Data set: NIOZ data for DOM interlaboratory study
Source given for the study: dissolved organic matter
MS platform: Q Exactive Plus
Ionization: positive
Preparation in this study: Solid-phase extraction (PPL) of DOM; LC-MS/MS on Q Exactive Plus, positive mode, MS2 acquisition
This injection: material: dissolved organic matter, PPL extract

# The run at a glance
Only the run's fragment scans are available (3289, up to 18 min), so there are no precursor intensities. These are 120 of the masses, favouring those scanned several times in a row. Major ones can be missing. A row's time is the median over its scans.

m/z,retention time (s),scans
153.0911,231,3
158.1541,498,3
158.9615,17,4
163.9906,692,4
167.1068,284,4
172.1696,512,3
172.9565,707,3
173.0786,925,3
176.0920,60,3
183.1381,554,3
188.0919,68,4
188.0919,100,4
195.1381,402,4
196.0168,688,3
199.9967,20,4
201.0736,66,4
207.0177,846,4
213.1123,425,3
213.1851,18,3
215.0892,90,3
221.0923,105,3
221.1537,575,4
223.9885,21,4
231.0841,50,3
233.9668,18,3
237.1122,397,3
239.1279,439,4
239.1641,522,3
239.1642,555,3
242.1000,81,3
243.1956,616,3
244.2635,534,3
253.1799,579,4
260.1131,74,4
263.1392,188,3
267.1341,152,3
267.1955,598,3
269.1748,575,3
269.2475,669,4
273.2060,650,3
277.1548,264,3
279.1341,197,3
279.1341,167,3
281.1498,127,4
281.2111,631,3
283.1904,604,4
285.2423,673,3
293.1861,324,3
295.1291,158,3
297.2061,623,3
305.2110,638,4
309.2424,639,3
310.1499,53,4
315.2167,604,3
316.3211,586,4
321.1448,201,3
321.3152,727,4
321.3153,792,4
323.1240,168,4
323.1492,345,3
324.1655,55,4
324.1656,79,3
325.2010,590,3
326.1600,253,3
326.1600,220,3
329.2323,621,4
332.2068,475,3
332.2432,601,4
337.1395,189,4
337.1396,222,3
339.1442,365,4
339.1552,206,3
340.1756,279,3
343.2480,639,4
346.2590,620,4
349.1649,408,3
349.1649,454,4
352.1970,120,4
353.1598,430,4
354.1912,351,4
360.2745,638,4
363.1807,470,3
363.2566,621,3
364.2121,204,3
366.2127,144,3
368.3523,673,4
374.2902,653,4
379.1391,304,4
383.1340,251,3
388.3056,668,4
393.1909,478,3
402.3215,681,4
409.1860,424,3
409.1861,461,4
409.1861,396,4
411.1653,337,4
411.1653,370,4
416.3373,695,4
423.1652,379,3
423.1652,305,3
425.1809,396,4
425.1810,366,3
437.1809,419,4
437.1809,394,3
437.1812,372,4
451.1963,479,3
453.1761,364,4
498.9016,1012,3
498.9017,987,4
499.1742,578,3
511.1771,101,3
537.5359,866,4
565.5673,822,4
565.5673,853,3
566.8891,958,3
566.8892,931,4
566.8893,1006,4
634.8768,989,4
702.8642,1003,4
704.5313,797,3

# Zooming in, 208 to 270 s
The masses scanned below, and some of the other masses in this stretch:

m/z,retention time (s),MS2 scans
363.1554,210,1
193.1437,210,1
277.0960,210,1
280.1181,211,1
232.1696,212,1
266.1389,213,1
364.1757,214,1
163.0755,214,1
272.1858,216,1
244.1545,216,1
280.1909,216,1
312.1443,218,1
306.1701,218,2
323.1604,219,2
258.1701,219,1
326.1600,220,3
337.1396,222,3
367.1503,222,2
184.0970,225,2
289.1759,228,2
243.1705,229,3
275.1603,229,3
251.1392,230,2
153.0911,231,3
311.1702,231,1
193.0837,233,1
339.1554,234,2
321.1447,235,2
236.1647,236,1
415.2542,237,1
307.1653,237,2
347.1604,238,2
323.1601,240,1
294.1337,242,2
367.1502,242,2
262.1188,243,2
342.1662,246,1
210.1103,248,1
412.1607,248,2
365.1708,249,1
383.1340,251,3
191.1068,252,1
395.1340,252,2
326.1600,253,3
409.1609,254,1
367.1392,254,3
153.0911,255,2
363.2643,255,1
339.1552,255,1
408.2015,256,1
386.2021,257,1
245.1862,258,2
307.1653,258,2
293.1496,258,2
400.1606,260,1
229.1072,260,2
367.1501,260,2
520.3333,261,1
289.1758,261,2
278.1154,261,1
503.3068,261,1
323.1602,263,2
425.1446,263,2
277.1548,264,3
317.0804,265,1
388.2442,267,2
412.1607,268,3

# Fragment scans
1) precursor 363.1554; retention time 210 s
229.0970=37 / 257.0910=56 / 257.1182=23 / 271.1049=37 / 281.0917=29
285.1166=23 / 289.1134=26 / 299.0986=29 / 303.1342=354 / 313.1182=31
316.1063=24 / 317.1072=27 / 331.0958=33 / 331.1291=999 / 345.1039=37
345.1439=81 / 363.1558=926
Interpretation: Ion C18H23N2O6+, likely [M+H]+ of C18H22N2O6; structure open.
Peak assignments: 363.1558: C18H23N2O6+ (precursor); 331.1291: C17H19N2O5+ (loss of CH4O); 303.1342: C16H19N2O4+ (loss of C2H4O2)

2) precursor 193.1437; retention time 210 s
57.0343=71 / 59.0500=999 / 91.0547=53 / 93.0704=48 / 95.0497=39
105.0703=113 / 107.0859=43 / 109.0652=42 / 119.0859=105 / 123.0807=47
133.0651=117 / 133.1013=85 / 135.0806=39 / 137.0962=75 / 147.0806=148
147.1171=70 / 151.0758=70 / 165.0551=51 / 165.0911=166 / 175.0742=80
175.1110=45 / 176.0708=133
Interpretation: Ion C9H21O4+, likely [M+H]+ of C9H20O4; structure open.
Candidates for C9H20O4 [M+H]+, with the chance of each: 33% 2-[2-(2-hydroxypropoxy)propoxy]propan-1-ol, CC(O)COC(C)COC(C)CO; 7% 3-[3-(3-hydroxypropoxy)propoxy]propan-1-ol, OCCCOCCCOCCCO; 60% other
Peak assignments: 123.0807: C8H11O+; 109.0652: C7H9O+; 107.0859: C8H11+; 105.0703: C8H9+; 93.0704: C7H9+; 91.0547: C7H7+; 59.0500: C3H7O+ (loss of C6H14O3); 57.0343: C3H5O+

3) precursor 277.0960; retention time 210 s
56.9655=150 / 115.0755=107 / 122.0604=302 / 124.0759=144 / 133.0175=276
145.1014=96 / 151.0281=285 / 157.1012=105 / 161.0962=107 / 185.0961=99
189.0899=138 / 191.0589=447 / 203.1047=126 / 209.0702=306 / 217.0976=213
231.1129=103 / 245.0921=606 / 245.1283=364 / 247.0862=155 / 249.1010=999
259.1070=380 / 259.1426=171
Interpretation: Losses from the precursor: CO to 249.1010, CH2O to 247.0862. Fragments with one fitting formula: 161.0962 C11H13O+, 145.1014 C11H13+, 124.0759 C7H10NO+, 122.0604 C7H8NO+, 115.0755 C6H11O2+.

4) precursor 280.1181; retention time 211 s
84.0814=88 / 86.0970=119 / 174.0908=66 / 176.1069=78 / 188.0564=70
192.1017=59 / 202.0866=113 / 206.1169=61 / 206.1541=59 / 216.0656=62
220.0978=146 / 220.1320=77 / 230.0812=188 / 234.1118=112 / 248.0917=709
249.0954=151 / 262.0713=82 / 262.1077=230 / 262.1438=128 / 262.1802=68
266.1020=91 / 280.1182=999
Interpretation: Ion formula C14H18NO5+; adduct and structure open.
Peak assignments: 280.1182: C14H18NO5+ (precursor); 262.1077: C14H16NO4+ (loss of H2O); 248.0917: C13H14NO4+ (loss of CH4O); 230.0812: C13H12NO3+; 220.0978: C12H14NO3+ (loss of C2H4O2); 216.0656: C12H10NO3+; 202.0866: C12H12NO2+ (loss of C2H6O3); 192.1017: C11H14NO2+ (loss of C3H4O3); 188.0564: C7H10NO5+ (loss of C7H8); 176.1069: C11H14NO+ (loss of C3H4O4); 86.0970: C5H12N+ (loss of C9H6O5); 84.0814: C5H10N+ (loss of C9H8O5)

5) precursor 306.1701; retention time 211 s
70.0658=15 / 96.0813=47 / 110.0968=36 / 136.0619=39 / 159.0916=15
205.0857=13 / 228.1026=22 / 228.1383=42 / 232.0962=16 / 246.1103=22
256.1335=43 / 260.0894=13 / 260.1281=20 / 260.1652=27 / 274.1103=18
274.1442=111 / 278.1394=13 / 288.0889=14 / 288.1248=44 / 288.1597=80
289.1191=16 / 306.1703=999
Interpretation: Ion formula C17H24NO4+; adduct and structure open.
Peak assignments: 306.1703: C17H24NO4+ (precursor); 288.1597: C17H22NO3+ (loss of H2O); 278.1394: C15H20NO4+ (loss of C2H4); 274.1442: C16H20NO3+ (loss of CH4O); 260.1652: C16H22NO2+ (loss of CH2O2); 260.1281: C15H18NO3+ (loss of C2H6O); 256.1335: C16H18NO2+; 228.1383: C15H18NO+ (loss of C2H6O3); 228.1026: C14H14NO2+; 205.0857: C12H13O3+ (loss of C5H11NO); 110.0968: C7H12N+ (loss of C10H12O4); 96.0813: C6H10N+; 70.0658: C4H8N+

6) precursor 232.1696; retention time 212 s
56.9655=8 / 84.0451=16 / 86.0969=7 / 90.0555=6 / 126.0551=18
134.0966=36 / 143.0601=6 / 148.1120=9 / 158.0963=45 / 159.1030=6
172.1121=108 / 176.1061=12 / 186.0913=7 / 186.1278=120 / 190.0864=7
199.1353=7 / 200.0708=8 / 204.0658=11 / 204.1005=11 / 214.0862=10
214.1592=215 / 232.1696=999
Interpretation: Ion formula C15H22NO+; adduct and structure open.
Peak assignments: 232.1696: C15H22NO+ (precursor); 214.1592: C15H20N+ (loss of H2O); 186.1278: C13H16N+ (loss of C2H6O); 172.1121: C12H14N+ (loss of C3H8O); 158.0963: C11H12N+ (loss of C4H10O); 134.0966: C9H12N+ (loss of C6H10O); 84.0451: C4H6NO+ (loss of C11H16)

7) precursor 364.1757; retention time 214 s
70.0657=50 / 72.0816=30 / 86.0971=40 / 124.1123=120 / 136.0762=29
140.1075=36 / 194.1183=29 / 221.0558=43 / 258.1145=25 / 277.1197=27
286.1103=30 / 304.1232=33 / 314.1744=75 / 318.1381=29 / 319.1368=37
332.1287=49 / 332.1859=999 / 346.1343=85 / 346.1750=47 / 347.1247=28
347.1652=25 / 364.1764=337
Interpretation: Tentative composition C19H26NO6+.

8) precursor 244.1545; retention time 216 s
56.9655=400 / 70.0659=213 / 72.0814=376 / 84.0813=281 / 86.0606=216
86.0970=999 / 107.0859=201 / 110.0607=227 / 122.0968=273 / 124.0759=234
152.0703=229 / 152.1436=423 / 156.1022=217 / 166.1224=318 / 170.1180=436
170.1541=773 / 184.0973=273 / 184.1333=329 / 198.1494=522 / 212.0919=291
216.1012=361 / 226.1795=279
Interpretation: Ion formula C12H22NO4+; adduct and structure open.
Peak assignments: 198.1494: C11H20NO2+ (loss of CH2O2); 184.1333: C10H18NO2+ (loss of C2H4O2); 184.0973: C9H14NO3+ (loss of C3H8O); 170.1541: C10H20NO+ (loss of C2H2O3); 170.1180: C9H16NO2+ (loss of C3H6O2); 166.1224: C10H16NO+ (loss of C2H6O3); 156.1022: C8H14NO2+ (loss of C4H8O2); 152.1436: C10H18N+ (loss of C2H4O4); 124.0759: C7H10NO+ (loss of C5H12O3); 122.0968: C8H12N+ (loss of C4H10O4); 110.0607: C6H8NO+ (loss of C6H14O3); 107.0859: C8H11+ (loss of C4H11NO4); 86.0970: C5H12N+ (loss of C7H10O4); 86.0606: C4H8NO+ (loss of C8H14O3); 84.0813: C5H10N+ (loss of C7H12O4); 72.0814: C4H10N+ (loss of C8H12O4); 70.0659: C4H8N+ (loss of C8H14O4)

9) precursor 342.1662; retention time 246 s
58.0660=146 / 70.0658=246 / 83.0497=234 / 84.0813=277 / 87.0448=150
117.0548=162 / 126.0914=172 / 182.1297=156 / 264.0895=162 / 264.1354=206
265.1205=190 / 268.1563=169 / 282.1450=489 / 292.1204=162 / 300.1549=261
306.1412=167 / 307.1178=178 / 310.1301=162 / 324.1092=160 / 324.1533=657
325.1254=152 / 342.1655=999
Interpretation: Ion C15H24N3O6+, likely [M+H]+ of C15H23N3O6; structure open. Likely class: Carboxylic acids and derivatives.
Peak assignments: 342.1655: C15H24N3O6+ (precursor); 282.1450: C13H20N3O4+ (loss of C2H4O2); 264.1354: C13H18N3O3+ (loss of C2H6O3); 182.1297: C9H16N3O+ (loss of C6H8O5); 126.0914: C7H12NO+; 117.0548: C5H9O3+; 87.0448: C4H7O2+; 84.0813: C5H10N+; 83.0497: C5H7O+; 70.0658: C4H8N+; 58.0660: C3H8N+

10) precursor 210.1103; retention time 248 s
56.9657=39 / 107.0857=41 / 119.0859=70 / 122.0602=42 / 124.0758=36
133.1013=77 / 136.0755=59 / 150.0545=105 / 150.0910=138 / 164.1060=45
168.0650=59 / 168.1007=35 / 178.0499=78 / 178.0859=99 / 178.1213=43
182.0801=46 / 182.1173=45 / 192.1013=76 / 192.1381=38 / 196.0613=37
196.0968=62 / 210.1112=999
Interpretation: Ion formula C9H17NNaO3+; adduct and structure open. This ion alone may not settle the call.

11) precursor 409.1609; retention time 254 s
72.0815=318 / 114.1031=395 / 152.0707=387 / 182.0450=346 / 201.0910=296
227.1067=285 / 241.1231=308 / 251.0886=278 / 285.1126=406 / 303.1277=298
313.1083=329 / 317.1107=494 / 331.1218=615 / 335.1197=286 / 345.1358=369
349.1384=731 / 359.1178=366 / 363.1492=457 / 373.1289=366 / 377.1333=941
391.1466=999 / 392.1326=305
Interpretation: Fragments with one fitting formula: 152.0707 C8H10NO2+, 114.1031 C5H12N3+, 72.0815 C4H10N+.

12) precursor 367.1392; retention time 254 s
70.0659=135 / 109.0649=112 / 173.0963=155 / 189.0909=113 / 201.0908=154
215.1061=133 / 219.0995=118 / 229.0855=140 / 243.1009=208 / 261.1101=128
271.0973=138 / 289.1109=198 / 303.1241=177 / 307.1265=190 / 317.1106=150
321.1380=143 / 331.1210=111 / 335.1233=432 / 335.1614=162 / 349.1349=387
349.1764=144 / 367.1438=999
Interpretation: Losses from the precursor: CH2O2 + H2O to 303.1241. Fragments with one fitting formula: 173.0963 C12H13O+, 109.0649 C7H9O+.

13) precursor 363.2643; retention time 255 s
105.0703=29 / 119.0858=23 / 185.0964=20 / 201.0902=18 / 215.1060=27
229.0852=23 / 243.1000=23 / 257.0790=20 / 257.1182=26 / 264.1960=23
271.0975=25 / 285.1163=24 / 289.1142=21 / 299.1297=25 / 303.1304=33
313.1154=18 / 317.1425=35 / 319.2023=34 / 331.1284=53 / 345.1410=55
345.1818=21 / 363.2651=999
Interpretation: Fragments with one fitting formula: 119.0858 C9H11+, 105.0703 C8H9+.

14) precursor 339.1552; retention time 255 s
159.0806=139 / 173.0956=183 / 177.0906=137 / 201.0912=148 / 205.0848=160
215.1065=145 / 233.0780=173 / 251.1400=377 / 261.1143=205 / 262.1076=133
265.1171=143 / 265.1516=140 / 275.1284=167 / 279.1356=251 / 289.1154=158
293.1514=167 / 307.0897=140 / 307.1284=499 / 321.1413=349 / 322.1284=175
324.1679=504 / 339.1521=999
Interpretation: Tentative composition C16H23N2O6+. A better scan would help confirm this.

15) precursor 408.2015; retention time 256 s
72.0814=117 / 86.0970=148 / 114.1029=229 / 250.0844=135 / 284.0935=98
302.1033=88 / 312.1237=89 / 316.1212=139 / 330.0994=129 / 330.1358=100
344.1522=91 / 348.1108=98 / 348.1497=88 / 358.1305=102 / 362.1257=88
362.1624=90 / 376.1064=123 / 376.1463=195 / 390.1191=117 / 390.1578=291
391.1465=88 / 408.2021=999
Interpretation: Fragments with one fitting formula: 114.1029 C5H12N3+, 86.0970 C5H12N+, 72.0814 C4H10N+.

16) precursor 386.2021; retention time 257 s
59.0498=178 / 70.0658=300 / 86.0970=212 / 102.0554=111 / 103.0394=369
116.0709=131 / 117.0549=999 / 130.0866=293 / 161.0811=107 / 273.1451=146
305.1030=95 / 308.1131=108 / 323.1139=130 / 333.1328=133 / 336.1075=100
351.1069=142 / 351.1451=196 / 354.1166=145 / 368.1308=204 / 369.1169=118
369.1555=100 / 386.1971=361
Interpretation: Tentative composition C15H32NO10+.
Peak assignments: 161.0811: C7H13O4+; 117.0549: C5H9O3+; 103.0394: C4H7O3+; 59.0498: C3H7O+

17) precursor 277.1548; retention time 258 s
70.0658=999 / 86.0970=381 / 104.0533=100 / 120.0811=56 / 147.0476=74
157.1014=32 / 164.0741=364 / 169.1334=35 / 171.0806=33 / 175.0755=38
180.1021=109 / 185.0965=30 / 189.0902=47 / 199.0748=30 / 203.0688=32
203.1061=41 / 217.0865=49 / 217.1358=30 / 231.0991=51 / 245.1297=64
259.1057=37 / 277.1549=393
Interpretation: [M+H]+ of C15H20N2O3; a weak lead is COC(=O)C(Cc1ccccc1)NC(=O)C1CCCN1 or something close to it. Likely class: Carboxylic acids and derivatives.
Candidates for C15H20N2O3 [M+H]+, with the chance of each: 37% COC(=O)C(Cc1ccccc1)NC(=O)C1CCCN1; 63% other
Peak assignments: 277.1549: C15H21N2O3+ (precursor); 245.1297: C14H17N2O2+ (loss of CH4O); 217.0865: C13H13O3+ (loss of C2H8N2); 180.1021: C10H14NO2+ (loss of C5H7NO); 120.0811: C8H10N+ (loss of C7H11NO3); 86.0970: C5H12N+ (loss of C10H9NO3); 70.0658: C4H8N+

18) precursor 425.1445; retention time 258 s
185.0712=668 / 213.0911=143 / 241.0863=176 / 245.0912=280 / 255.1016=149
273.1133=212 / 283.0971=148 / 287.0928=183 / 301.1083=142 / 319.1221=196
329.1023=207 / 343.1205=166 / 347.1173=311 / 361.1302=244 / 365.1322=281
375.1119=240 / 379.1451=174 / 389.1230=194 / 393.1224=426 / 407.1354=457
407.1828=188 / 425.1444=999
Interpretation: Losses from the precursor: H2O to 407.1354, CH2O2 + H2O to 361.1302.

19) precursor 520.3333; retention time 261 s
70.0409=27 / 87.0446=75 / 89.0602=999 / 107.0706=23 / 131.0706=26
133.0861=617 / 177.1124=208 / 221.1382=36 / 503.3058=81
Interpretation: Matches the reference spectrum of undecaethylene glycol. Formula C22H46O12, ion [M+NH4]+, structure C(COCCOCCOCCOCCOCCOCCO)OCCOCCOCCOCCO. Belongs to Organooxygen compounds.
Peak assignments: 221.1382: C10H21O5+; 177.1124: C8H17O4+; 133.0861: C6H13O3+; 131.0706: C6H11O3+; 89.0602: C4H9O2+; 87.0446: C4H7O2+

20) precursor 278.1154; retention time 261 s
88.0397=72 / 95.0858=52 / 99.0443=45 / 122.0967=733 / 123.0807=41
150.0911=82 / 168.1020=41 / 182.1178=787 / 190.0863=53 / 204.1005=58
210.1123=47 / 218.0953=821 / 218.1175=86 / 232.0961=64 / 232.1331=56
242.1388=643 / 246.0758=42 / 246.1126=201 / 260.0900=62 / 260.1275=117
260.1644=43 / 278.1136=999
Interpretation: Tentative formulas, best first: C11H21NO5P+, score 0.52; C12H21ClNO4+, score 0.12. If right, neutral C11H20NO5P, [M+H]+. Under C11H21NO5P+: peaks explained: 218.0953 C9H17NO3P+, 190.0863 C11H12NO2+, 182.1178 C10H16NO2+, 168.1020 C9H14NO2+, 150.0911 C9H12NO+, 123.0807 C8H11O+, 122.0967 C8H12N+, 99.0443 C5H7O2+, 95.0858 C7H11+, 88.0397 C3H6NO2+. Losses from the precursor: C2H4O2 to 218.0953.

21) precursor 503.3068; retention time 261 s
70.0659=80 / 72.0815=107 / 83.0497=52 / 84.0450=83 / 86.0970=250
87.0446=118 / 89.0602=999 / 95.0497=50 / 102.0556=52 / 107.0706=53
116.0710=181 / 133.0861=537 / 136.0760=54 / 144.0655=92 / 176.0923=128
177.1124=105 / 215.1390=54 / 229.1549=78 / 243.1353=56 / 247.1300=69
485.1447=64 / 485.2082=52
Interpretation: Appears at about the same time as scan 19, and the two masses fit one molecule, C22H46O12, as [M+NH4]+ there and [M+H]+ here. From this scan alone: Fragments with one fitting formula: 136.0760 C8H10NO+, 133.0861 C6H13O3+, 116.0710 C5H10NO2+, 107.0706 C4H11O3+, 102.0556 C4H8NO2+, 95.0497 C6H7O+, 89.0602 C4H9O2+, 87.0446 C4H7O2+, 86.0970 C5H12N+, 84.0450 C4H6NO+, 83.0497 C5H7O+, 72.0815 C4H10N+.

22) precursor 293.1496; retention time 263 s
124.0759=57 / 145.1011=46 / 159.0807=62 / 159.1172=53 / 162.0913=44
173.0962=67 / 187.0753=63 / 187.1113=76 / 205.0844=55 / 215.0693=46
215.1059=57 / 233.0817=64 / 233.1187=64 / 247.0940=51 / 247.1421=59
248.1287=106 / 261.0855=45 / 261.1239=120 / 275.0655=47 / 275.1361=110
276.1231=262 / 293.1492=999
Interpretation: Tentative composition C15H21N2O4+. A better scan would help confirm this.
Peak assignments: 293.1492: C15H21N2O4+ (precursor); 276.1231: C15H18NO4+ (loss of NH3); 261.1239: C14H17N2O3+ (loss of CH4O); 248.1287: C14H18NO3+ (loss of CH3NO); 233.1187: C14H17O3+ (loss of CH4N2O); 233.0817: C13H13O4+ (loss of C2H8N2); 187.0753: C12H11O2+ (loss of C3H10N2O2); 173.0962: C12H13O+ (loss of C3H8N2O3); 162.0913: C10H12NO+ (loss of C5H9NO3); 159.1172: C12H15+ (loss of C3H6N2O4); 159.0807: C11H11O+ (loss of C4H10N2O3); 145.1011: C11H13+ (loss of C4H8N2O4); 124.0759: C7H10NO+ (loss of C8H11NO3)

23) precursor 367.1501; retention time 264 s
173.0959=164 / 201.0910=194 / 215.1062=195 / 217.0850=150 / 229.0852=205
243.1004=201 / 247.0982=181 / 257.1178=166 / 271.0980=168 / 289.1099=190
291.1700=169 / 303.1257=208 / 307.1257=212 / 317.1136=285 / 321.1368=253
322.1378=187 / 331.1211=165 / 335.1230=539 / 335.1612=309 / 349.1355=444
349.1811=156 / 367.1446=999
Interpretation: No annotation.

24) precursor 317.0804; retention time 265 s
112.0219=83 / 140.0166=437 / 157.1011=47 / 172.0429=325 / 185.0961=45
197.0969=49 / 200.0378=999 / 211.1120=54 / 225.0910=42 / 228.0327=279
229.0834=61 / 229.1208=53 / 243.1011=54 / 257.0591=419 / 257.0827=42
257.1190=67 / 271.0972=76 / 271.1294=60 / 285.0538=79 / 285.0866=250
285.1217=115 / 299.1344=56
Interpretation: Ion C12H17N2O6S+, likely [M+H]+ of C12H16N2O6S; structure open. Likely class: Carboxylic acids and derivatives.
Peak assignments: 257.0591: C10H13N2O4S+ (loss of C2H4O2); 229.0834: C9H13N2O5+ (loss of C3H4OS); 228.0327: C9H10NO4S+ (loss of C3H7NO2); 200.0378: C8H10NO3S+ (loss of C4H7NO3); 172.0429: C7H10NO2S+ (loss of C5H7NO4); 157.1011: C12H13+ (loss of H4N2O6S); 140.0166: C6H6NOS+ (loss of C6H11NO5); 112.0219: C5H6NS+

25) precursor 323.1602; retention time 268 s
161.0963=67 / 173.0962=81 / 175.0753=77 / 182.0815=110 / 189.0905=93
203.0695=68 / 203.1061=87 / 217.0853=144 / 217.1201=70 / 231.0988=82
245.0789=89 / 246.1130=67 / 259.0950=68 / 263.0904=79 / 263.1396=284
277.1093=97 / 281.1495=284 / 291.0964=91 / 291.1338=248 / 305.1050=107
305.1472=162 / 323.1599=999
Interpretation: Ion C16H23N2O5+, likely [M+H]+ of C16H22N2O5; structure open. Likely class: Carboxylic acids and derivatives. A better scan would help confirm this.
Candidates for C16H22N2O5 [M+H]+, with the chance of each: 17% COC(=O)C(N)CCC(=O)NC(Cc1ccccc1)C(=O)OC (in silico); 83% other
Peak assignments: 323.1599: C16H23N2O5+ (precursor); 281.1495: C14H21N2O4+ (loss of C2H2O); 263.1396: C14H19N2O3+ (loss of C2H4O2); 246.1130: C14H16NO3+ (loss of C2H7NO2); 231.0988: C9H15N2O5+ (loss of C7H8); 182.0815: C9H12NO3+ (loss of C7H11NO2); 175.0753: C11H11O2+ (loss of C5H12N2O3); 173.0962: C12H13O+ (loss of C4H10N2O4); 161.0963: C11H13O+ (loss of C5H10N2O4)

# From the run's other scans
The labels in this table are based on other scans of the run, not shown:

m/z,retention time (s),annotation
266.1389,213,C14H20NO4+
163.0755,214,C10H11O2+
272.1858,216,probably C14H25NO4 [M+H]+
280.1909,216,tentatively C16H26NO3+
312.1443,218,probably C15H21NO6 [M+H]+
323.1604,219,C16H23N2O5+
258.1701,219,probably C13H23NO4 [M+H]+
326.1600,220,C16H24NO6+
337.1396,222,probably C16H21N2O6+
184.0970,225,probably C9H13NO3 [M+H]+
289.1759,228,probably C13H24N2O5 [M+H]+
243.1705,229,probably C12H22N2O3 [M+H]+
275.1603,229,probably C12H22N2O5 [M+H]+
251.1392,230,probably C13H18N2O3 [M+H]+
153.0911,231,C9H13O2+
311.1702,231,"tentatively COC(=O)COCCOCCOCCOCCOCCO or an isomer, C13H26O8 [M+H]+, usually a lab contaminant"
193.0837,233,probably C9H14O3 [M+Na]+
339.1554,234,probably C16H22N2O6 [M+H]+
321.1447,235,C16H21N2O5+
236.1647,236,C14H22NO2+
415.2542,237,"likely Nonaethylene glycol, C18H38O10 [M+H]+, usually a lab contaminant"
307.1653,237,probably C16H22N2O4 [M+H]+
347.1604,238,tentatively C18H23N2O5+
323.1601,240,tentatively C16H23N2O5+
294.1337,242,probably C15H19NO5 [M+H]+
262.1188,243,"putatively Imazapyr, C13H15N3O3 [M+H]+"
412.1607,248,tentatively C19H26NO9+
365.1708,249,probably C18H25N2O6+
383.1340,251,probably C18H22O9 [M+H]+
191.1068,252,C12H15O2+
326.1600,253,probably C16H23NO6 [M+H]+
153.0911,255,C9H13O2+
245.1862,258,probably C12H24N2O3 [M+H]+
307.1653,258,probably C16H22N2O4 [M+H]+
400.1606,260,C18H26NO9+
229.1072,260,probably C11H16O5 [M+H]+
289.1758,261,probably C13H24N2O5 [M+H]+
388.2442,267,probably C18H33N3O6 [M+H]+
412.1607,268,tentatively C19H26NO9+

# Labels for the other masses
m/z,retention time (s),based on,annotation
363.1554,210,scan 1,probably C18H22N2O6 [M+H]+
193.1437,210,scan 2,probably C9H20O4 [M+H]+
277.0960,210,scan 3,unlabelled
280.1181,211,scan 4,C14H18NO5+
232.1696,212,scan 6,C15H22NO+
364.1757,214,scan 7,tentatively C19H26NO6+
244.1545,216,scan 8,C12H22NO4+
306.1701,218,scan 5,C17H24NO4+
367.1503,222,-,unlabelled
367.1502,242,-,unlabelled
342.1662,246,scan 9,probably C15H23N3O6 [M+H]+
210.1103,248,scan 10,probably C9H17NNaO3+
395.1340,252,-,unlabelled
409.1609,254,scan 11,unlabelled
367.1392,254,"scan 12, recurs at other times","unlabelled (perhaps background, or a peak's tail)"
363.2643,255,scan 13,unlabelled
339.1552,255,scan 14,tentatively C16H23N2O6+
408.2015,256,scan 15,unlabelled
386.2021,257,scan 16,tentatively C15H32NO10+
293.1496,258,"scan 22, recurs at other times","tentatively C15H21N2O4+ (perhaps background, or a peak's tail)"
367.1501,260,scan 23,unlabelled
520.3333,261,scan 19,"putatively undecaethylene glycol, C22H46O12 [M+NH4]+, usually a lab contaminant"
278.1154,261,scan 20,unlabelled
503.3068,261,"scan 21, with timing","probably [M+H]+ of the molecule that gives 520.3333 (putatively undecaethylene glycol), usually a lab contaminant"
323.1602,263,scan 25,probably C16H22N2O5 [M+H]+
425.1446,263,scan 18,unlabelled
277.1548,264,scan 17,"tentatively COC(=O)C(Cc1ccccc1)NC(=O)C1CCCN1 or an isomer, C15H20N2O3 [M+H]+"
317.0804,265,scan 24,probably C12H16N2O6S [M+H]+

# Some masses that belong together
- At 261 s, 2 masses probably come from one molecule, putatively undecaethylene glycol (C22H46O12), usually a lab contaminant: 520.3333 [M+NH4]+ and 503.3068 [M+H]+.